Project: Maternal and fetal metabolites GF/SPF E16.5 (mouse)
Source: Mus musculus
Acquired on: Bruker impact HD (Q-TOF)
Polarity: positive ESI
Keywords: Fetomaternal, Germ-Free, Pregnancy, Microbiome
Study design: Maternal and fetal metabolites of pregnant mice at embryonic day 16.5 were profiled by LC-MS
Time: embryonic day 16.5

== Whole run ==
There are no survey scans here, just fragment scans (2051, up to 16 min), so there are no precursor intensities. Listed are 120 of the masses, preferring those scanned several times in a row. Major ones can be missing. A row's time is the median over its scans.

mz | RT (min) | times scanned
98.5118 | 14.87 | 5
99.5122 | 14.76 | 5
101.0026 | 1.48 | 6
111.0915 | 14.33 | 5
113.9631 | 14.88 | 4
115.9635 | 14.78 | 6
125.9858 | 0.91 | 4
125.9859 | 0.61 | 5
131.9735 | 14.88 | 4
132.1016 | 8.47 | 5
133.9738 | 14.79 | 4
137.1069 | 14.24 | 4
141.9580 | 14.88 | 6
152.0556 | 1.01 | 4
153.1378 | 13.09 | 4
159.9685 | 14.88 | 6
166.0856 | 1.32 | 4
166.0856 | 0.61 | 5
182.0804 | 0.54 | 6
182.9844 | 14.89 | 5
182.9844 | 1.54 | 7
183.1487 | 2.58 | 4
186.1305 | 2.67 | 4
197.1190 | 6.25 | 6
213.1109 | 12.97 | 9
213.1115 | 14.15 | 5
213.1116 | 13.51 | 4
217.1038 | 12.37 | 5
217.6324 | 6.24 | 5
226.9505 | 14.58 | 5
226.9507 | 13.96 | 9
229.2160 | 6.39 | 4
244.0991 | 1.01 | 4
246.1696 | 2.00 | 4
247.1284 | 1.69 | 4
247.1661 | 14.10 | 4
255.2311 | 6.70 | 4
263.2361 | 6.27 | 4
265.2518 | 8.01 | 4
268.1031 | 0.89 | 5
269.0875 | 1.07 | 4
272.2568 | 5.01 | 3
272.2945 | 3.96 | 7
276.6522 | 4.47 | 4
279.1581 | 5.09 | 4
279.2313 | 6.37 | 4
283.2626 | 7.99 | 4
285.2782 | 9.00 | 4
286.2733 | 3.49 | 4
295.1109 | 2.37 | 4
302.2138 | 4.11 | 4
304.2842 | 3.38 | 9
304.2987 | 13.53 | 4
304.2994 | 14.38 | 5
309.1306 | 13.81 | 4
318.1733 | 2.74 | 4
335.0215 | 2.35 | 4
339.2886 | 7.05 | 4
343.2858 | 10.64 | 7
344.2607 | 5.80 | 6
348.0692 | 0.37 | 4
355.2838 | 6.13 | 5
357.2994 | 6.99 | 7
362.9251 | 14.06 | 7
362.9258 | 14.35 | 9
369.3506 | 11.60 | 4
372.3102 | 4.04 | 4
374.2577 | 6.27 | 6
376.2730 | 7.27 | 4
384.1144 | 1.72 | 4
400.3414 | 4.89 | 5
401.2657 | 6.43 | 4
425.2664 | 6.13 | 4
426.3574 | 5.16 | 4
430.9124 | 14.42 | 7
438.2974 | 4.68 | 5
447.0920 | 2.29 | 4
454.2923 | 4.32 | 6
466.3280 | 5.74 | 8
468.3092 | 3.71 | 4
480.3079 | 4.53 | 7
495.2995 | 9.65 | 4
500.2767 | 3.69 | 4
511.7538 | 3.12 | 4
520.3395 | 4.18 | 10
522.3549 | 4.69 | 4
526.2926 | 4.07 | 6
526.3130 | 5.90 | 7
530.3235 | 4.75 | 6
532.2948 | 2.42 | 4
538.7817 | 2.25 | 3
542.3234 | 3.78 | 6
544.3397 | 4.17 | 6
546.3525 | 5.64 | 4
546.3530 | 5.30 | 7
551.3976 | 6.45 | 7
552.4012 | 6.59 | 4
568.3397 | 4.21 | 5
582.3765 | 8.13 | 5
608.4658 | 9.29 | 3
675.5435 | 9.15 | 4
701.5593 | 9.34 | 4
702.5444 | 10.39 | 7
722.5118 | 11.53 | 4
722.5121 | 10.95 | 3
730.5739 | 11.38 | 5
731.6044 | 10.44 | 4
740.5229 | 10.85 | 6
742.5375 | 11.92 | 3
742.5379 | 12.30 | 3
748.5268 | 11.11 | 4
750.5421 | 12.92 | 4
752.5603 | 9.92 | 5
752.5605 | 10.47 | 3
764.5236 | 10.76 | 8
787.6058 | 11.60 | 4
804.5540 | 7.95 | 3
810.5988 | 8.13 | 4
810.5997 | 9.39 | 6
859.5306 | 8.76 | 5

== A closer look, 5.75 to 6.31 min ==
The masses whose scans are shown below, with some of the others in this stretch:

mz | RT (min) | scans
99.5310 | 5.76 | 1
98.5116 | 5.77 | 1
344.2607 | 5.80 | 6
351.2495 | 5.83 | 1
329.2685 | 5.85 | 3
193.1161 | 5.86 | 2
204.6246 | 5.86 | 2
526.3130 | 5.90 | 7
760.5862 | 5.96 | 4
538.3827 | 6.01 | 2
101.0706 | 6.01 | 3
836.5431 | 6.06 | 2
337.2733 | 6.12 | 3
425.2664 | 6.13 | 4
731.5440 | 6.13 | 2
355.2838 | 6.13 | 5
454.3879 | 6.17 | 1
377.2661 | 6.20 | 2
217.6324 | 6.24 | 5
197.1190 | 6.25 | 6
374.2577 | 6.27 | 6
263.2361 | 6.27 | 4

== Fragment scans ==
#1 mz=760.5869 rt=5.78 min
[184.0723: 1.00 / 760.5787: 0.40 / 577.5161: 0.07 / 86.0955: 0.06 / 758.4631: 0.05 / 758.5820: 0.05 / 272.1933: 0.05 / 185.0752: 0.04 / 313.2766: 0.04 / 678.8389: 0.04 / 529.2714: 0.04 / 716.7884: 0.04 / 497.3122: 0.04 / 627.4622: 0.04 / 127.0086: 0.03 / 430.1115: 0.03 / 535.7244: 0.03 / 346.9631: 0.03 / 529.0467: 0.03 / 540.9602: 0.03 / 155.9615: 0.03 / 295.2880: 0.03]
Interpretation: [M+H]+ of PC 34:1, C42H82NO8P (rule-based lipid annotation).
Peak assignments: 760.5787 C42H83NO8P+ (precursor); 577.5161 C37H69O4+; 184.0723 C5H15NO4P+; 86.0955 C5H12N+

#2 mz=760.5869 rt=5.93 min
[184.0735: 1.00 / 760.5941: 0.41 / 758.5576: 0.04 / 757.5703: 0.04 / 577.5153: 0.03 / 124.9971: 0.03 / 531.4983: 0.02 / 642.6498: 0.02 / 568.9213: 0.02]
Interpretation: Level 3: PC 34:1 | C42H82NO8P | [M+H]+. Only the total of carbons and double bonds is known.
Peak assignments: 184.0735 C5H15NO4P+

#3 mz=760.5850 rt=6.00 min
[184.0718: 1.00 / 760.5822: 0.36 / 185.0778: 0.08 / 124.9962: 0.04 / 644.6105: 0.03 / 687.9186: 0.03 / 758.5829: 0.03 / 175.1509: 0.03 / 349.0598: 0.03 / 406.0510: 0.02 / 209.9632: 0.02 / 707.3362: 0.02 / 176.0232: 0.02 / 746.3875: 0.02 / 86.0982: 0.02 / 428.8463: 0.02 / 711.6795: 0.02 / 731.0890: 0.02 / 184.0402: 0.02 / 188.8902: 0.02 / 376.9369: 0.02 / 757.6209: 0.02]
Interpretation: Lipid: PC 34:1 (C42H82NO8P, [M+H]+). Only the total of carbons and double bonds is known.
Peak assignments: 760.5822 C42H83NO8P+ (precursor); 184.0718 C5H15NO4P+

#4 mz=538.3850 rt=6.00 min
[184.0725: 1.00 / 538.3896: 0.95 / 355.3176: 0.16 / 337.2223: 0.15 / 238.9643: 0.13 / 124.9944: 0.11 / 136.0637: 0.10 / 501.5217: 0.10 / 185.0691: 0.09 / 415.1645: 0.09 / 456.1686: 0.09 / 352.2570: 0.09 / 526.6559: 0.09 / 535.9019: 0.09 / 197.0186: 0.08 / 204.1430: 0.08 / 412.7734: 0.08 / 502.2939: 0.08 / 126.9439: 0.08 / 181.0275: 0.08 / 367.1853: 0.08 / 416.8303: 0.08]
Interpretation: Level 3: LPC 19:0 | C27H56NO7P | [M+H]+.
Peak assignments: 367.1853 C16H32O7P+; 355.3176 C22H43O3+; 352.2570 C17H39NO4P+; 184.0725 C5H15NO4P+

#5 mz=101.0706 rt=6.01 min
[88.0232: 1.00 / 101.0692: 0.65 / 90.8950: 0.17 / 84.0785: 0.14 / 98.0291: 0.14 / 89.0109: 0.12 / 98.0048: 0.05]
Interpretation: Best ion formula, uncertain: C4H9N2O+. Some main peaks are unassigned, so the spectrum may be mixed.

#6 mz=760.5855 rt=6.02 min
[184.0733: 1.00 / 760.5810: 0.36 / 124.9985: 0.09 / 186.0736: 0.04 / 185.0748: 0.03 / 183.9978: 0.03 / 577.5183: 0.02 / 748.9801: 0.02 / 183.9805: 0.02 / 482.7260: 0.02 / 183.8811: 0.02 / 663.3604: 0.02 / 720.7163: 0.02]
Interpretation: [M+H]+ of PC 34:1, C42H82NO8P (rule-based lipid annotation). Sum composition; the individual chains are not resolved.
Peak assignments: 760.5810 C42H83NO8P+ (precursor); 184.0733 C5H15NO4P+; 124.9985 C2H6O4P+

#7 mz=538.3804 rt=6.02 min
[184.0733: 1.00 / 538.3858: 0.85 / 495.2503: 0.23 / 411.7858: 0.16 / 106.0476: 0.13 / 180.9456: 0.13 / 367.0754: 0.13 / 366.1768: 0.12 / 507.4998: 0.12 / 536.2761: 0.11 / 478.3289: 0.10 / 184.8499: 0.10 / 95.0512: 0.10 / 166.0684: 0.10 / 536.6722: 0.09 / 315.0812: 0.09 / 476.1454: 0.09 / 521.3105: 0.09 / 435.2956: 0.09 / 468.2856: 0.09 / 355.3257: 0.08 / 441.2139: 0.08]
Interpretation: No confident match or formula.

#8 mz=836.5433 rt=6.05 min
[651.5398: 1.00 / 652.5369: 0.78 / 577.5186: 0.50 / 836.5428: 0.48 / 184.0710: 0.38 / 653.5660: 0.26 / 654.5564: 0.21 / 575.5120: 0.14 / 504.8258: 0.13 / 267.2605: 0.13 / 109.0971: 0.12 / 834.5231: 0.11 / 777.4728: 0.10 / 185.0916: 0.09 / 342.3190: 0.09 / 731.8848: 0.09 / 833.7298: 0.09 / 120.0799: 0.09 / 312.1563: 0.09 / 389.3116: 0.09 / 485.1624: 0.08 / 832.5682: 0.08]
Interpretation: Best ion formula, uncertain: C46H79NO10P+.

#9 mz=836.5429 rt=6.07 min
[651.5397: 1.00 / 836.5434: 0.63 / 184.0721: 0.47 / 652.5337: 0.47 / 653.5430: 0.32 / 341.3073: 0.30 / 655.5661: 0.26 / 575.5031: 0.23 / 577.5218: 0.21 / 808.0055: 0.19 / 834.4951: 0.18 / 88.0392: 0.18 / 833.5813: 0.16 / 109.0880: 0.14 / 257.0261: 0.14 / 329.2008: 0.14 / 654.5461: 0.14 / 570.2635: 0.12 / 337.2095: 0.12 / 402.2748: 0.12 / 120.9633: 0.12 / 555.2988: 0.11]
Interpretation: Best ion formula, uncertain: C46H79NO10P+.

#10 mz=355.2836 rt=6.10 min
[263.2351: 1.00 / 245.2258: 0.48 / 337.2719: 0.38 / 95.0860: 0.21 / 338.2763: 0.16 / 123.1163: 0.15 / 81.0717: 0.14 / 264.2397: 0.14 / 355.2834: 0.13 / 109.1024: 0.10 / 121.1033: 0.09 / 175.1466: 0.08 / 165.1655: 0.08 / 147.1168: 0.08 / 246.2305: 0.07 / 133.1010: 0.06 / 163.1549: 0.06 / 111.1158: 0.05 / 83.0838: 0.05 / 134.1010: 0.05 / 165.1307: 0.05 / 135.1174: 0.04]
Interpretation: [M+H]+ of C21H38O4. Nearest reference: MG 18:2; the fit is partial. The chain is known only by its carbons and double bonds.
Peak assignments: 355.2834 C21H39O4+ (precursor); 337.2719 C21H37O3+; 263.2351 C18H31O+; 245.2258 C18H29+; 175.1466 C13H19+; 147.1168 C11H15+; 135.1174 C10H15+; 133.1010 C10H13+; 123.1163 C9H15+; 111.1158 C8H15+; 95.0860 C7H11+

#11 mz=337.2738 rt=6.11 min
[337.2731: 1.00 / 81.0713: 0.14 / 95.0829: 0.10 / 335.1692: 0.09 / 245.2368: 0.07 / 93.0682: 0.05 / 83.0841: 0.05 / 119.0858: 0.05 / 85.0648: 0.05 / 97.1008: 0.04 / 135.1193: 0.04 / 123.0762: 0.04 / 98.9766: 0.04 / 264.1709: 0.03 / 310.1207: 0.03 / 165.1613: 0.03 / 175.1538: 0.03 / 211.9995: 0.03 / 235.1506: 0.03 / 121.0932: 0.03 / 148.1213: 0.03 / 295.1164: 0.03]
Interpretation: The ion is C21H37O3+.

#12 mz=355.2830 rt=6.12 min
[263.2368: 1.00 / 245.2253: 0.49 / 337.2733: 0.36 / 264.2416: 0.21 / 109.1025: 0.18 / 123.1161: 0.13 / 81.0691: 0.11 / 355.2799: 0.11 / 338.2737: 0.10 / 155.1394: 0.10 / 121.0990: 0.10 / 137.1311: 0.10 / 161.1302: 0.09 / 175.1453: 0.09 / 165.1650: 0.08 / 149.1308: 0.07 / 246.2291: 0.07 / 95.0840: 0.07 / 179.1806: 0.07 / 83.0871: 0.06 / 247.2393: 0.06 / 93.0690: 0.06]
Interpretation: Ion C21H39O4+, likely [M+H]+ of C21H38O4; structure open. Likely class: Fatty Acyls.
Peak assignments: 355.2799 C21H39O4+ (precursor); 337.2733 C21H37O3+; 263.2368 C18H31O+; 247.2393 C18H31+; 245.2253 C18H29+; 149.1308 C11H17+; 137.1311 C10H17+; 123.1161 C9H15+; 95.0840 C7H11+; 93.0690 C7H9+; 81.0691 C6H9+

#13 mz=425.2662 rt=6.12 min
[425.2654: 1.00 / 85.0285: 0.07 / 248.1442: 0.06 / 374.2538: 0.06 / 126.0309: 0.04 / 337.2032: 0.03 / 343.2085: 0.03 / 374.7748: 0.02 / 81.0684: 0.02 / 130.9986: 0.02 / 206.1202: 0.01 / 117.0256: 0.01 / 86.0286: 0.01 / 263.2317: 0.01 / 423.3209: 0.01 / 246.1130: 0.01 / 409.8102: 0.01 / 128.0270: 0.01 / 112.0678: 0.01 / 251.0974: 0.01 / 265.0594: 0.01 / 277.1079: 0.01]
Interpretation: Best ion formula, uncertain: C25H38NaO4+. This ion alone may not settle the call.

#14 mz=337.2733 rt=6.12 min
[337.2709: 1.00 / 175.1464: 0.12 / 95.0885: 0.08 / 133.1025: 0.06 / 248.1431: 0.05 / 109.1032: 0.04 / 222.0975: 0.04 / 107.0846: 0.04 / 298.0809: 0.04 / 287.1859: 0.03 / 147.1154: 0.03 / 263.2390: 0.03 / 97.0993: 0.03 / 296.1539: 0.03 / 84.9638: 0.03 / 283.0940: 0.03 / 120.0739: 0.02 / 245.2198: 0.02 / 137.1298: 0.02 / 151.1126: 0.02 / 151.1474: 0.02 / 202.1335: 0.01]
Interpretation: The ion is C21H37O3+.

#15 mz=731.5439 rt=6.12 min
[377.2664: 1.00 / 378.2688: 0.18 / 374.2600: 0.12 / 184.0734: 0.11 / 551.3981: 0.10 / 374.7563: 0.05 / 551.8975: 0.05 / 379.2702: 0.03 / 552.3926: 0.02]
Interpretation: Elutes with scan 10, and the two masses fit one molecule, C21H38O4, as [M+H]+ there and [2M+Na]+ here. That would make the ion C42H76NaO8+.
Peak assignments: 374.2600 C27H34O+•

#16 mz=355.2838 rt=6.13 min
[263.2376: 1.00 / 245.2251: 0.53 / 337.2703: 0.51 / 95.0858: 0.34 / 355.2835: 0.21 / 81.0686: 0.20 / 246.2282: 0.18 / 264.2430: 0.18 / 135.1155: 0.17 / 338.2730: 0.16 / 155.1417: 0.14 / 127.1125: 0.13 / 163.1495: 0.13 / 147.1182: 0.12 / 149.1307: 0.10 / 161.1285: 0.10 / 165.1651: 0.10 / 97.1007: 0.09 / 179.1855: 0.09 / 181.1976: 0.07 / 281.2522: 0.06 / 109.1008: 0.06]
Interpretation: Tentative: MG 18:2 (C21H38O4, [M+H]+). Double-bond position and branching are not determined.
Peak assignments: 355.2835 C21H39O4+ (precursor); 337.2703 C21H37O3+; 263.2376 C18H31O+; 245.2251 C18H29+; 155.1417 C10H19O+; 149.1307 C11H17+; 135.1155 C10H15+; 109.1008 C8H13+; 97.1007 C7H13+; 95.0858 C7H11+; 81.0686 C6H9+

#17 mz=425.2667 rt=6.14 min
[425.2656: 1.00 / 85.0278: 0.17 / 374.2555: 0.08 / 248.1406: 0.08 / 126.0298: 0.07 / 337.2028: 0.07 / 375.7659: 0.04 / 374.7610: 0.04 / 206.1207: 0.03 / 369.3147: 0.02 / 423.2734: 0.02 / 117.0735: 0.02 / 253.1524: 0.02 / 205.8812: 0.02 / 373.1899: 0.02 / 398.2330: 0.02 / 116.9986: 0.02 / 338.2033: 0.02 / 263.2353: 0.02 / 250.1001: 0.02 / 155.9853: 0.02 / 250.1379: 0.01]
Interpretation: Best ion formula, uncertain: C25H38NaO4+. This ion alone may not settle the call.

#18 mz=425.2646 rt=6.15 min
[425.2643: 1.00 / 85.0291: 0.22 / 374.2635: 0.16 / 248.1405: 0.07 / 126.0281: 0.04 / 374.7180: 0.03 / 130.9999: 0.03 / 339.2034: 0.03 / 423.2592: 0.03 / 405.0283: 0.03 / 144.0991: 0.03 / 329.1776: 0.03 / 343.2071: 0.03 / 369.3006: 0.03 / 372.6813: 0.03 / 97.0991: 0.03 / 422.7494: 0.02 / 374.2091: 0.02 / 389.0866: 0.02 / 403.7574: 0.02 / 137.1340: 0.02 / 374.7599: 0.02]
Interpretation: Best ion formula, uncertain: C25H38NaO4+. This ion alone may not settle the call.

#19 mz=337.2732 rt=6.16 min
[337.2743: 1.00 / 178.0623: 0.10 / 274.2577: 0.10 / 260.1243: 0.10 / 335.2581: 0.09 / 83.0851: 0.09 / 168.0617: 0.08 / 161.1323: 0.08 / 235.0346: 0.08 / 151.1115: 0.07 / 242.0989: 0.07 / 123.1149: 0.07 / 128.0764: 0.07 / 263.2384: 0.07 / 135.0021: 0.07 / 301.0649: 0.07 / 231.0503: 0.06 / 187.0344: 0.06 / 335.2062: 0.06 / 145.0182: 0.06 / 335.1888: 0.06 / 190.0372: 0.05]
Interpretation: Best ion formula, uncertain: C21H37O3+.

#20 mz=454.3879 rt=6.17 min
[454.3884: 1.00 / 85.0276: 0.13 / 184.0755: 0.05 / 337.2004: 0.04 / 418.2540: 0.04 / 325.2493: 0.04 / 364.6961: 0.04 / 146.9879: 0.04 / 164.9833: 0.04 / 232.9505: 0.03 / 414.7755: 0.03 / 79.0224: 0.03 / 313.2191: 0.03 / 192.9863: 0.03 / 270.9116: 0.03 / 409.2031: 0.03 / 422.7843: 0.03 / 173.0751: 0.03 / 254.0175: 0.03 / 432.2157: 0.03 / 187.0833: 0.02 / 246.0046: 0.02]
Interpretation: Fragments with one fitting formula: 85.0276 C4H5O2+.

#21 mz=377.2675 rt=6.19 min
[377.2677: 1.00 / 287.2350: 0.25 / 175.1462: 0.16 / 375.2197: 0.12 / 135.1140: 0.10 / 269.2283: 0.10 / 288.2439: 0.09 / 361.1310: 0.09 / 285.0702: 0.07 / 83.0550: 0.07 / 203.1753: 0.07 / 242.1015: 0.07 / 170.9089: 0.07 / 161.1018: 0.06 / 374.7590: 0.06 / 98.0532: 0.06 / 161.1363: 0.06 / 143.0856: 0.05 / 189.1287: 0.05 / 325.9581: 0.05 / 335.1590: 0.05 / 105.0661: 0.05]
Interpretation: Appears at about the same time as scan 10, and the two masses fit one molecule, C21H38O4, as [M+H]+ there and [M+Na]+ here. So this ion is probably C21H38NaO4+.

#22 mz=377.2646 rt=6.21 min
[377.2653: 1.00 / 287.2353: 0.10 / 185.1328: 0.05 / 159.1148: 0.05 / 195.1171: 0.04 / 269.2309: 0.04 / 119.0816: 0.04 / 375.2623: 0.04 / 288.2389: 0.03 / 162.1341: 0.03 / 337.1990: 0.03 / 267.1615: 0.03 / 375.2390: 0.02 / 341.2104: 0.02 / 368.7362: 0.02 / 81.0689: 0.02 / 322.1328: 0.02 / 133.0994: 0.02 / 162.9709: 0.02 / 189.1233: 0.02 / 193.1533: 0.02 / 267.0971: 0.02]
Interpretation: Comes out with scan 10, and the two masses fit one molecule, C21H38O4, as [M+H]+ there and [M+Na]+ here. The ion is then C21H38NaO4+.

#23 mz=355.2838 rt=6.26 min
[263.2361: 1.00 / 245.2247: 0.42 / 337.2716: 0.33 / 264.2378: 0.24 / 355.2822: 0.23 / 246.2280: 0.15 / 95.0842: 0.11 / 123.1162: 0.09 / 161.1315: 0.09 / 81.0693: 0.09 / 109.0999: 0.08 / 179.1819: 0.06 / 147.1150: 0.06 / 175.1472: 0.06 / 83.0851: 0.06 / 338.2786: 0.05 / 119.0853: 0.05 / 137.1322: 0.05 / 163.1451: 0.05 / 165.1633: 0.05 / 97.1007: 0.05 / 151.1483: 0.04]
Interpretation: C21H38O4, seen as [M+H]+: MG 18:2.
Peak assignments: 355.2822 C21H39O4+ (precursor); 337.2716 C21H37O3+; 263.2361 C18H31O+; 245.2247 C18H29+; 175.1472 C13H19+; 165.1633 C12H21+; 161.1315 C12H17+; 151.1483 C11H19+; 137.1322 C10H17+; 123.1162 C9H15+; 119.0853 C9H11+; 109.0999 C8H13+; 97.1007 C7H13+; 95.0842 C7H11+; 83.0851 C6H11+; 81.0693 C6H9+

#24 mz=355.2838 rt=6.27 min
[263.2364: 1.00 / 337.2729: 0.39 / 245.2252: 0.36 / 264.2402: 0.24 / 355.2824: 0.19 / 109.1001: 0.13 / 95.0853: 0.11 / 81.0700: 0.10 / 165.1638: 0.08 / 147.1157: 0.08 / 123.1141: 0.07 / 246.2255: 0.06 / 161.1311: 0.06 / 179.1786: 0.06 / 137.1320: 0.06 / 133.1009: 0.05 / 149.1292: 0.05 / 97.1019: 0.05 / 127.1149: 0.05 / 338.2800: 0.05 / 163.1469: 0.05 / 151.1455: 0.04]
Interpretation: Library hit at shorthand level: MG 18:2 | C21H38O4 | [M+H]+. The chain is known only by its carbons and double bonds. (monoacylglycerol).
Peak assignments: 355.2824 C21H39O4+ (precursor); 337.2729 C21H37O3+; 263.2364 C18H31O+; 245.2252 C18H29+; 179.1786 C13H23+; 165.1638 C12H21+; 163.1469 C12H19+; 161.1311 C12H17+; 147.1157 C11H15+; 137.1320 C10H17+; 133.1009 C10H13+; 109.1001 C8H13+; 97.1019 C7H13+; 95.0853 C7H11+; 81.0700 C6H9+

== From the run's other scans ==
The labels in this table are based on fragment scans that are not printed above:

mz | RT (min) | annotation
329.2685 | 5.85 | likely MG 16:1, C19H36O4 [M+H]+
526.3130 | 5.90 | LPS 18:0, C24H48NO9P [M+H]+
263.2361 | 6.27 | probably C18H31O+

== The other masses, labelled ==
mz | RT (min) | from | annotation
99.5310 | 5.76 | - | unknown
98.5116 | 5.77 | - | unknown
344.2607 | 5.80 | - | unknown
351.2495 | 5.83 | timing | probably [M+Na]+ of the molecule that gives 329.2685 (likely MG 16:1)
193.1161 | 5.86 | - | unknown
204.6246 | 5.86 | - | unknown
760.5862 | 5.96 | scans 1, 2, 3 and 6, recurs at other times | PC 34:1, C42H82NO8P [M+H]+ (perhaps background, or a peak's tail)
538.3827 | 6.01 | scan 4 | LPC 19:0, C27H56NO7P [M+H]+
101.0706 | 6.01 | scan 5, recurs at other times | tentatively C4H9N2O+ (the spectrum may be mixed) (perhaps background, or a peak's tail)
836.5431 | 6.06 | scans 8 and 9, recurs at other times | tentatively C46H79NO10P+ (perhaps background, or a peak's tail)
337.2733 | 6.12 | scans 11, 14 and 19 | probably C21H37O3+
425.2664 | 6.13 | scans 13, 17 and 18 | tentatively C25H38NaO4+
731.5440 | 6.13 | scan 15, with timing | probably [2M+Na]+ of the molecule that gives 355.2838 (putatively MG 18:2)
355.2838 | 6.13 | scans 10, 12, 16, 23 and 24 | putatively MG 18:2, C21H38O4 [M+H]+
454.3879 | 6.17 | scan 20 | unknown
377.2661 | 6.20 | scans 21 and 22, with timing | probably [M+Na]+ of the molecule that gives 355.2838 (putatively MG 18:2)
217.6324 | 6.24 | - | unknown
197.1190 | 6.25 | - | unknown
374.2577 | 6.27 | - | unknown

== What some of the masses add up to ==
- At 5.85 min, 2 masses probably come from one molecule, likely MG 16:1 (C19H36O4): 329.2685 [M+H]+ and 351.2495 [M+Na]+.
- At 6.13 min, 3 masses probably come from one molecule, putatively MG 18:2 (C21H38O4): 355.2838 [M+H]+, 377.2661 [M+Na]+ and 731.5440 [2M+Na]+.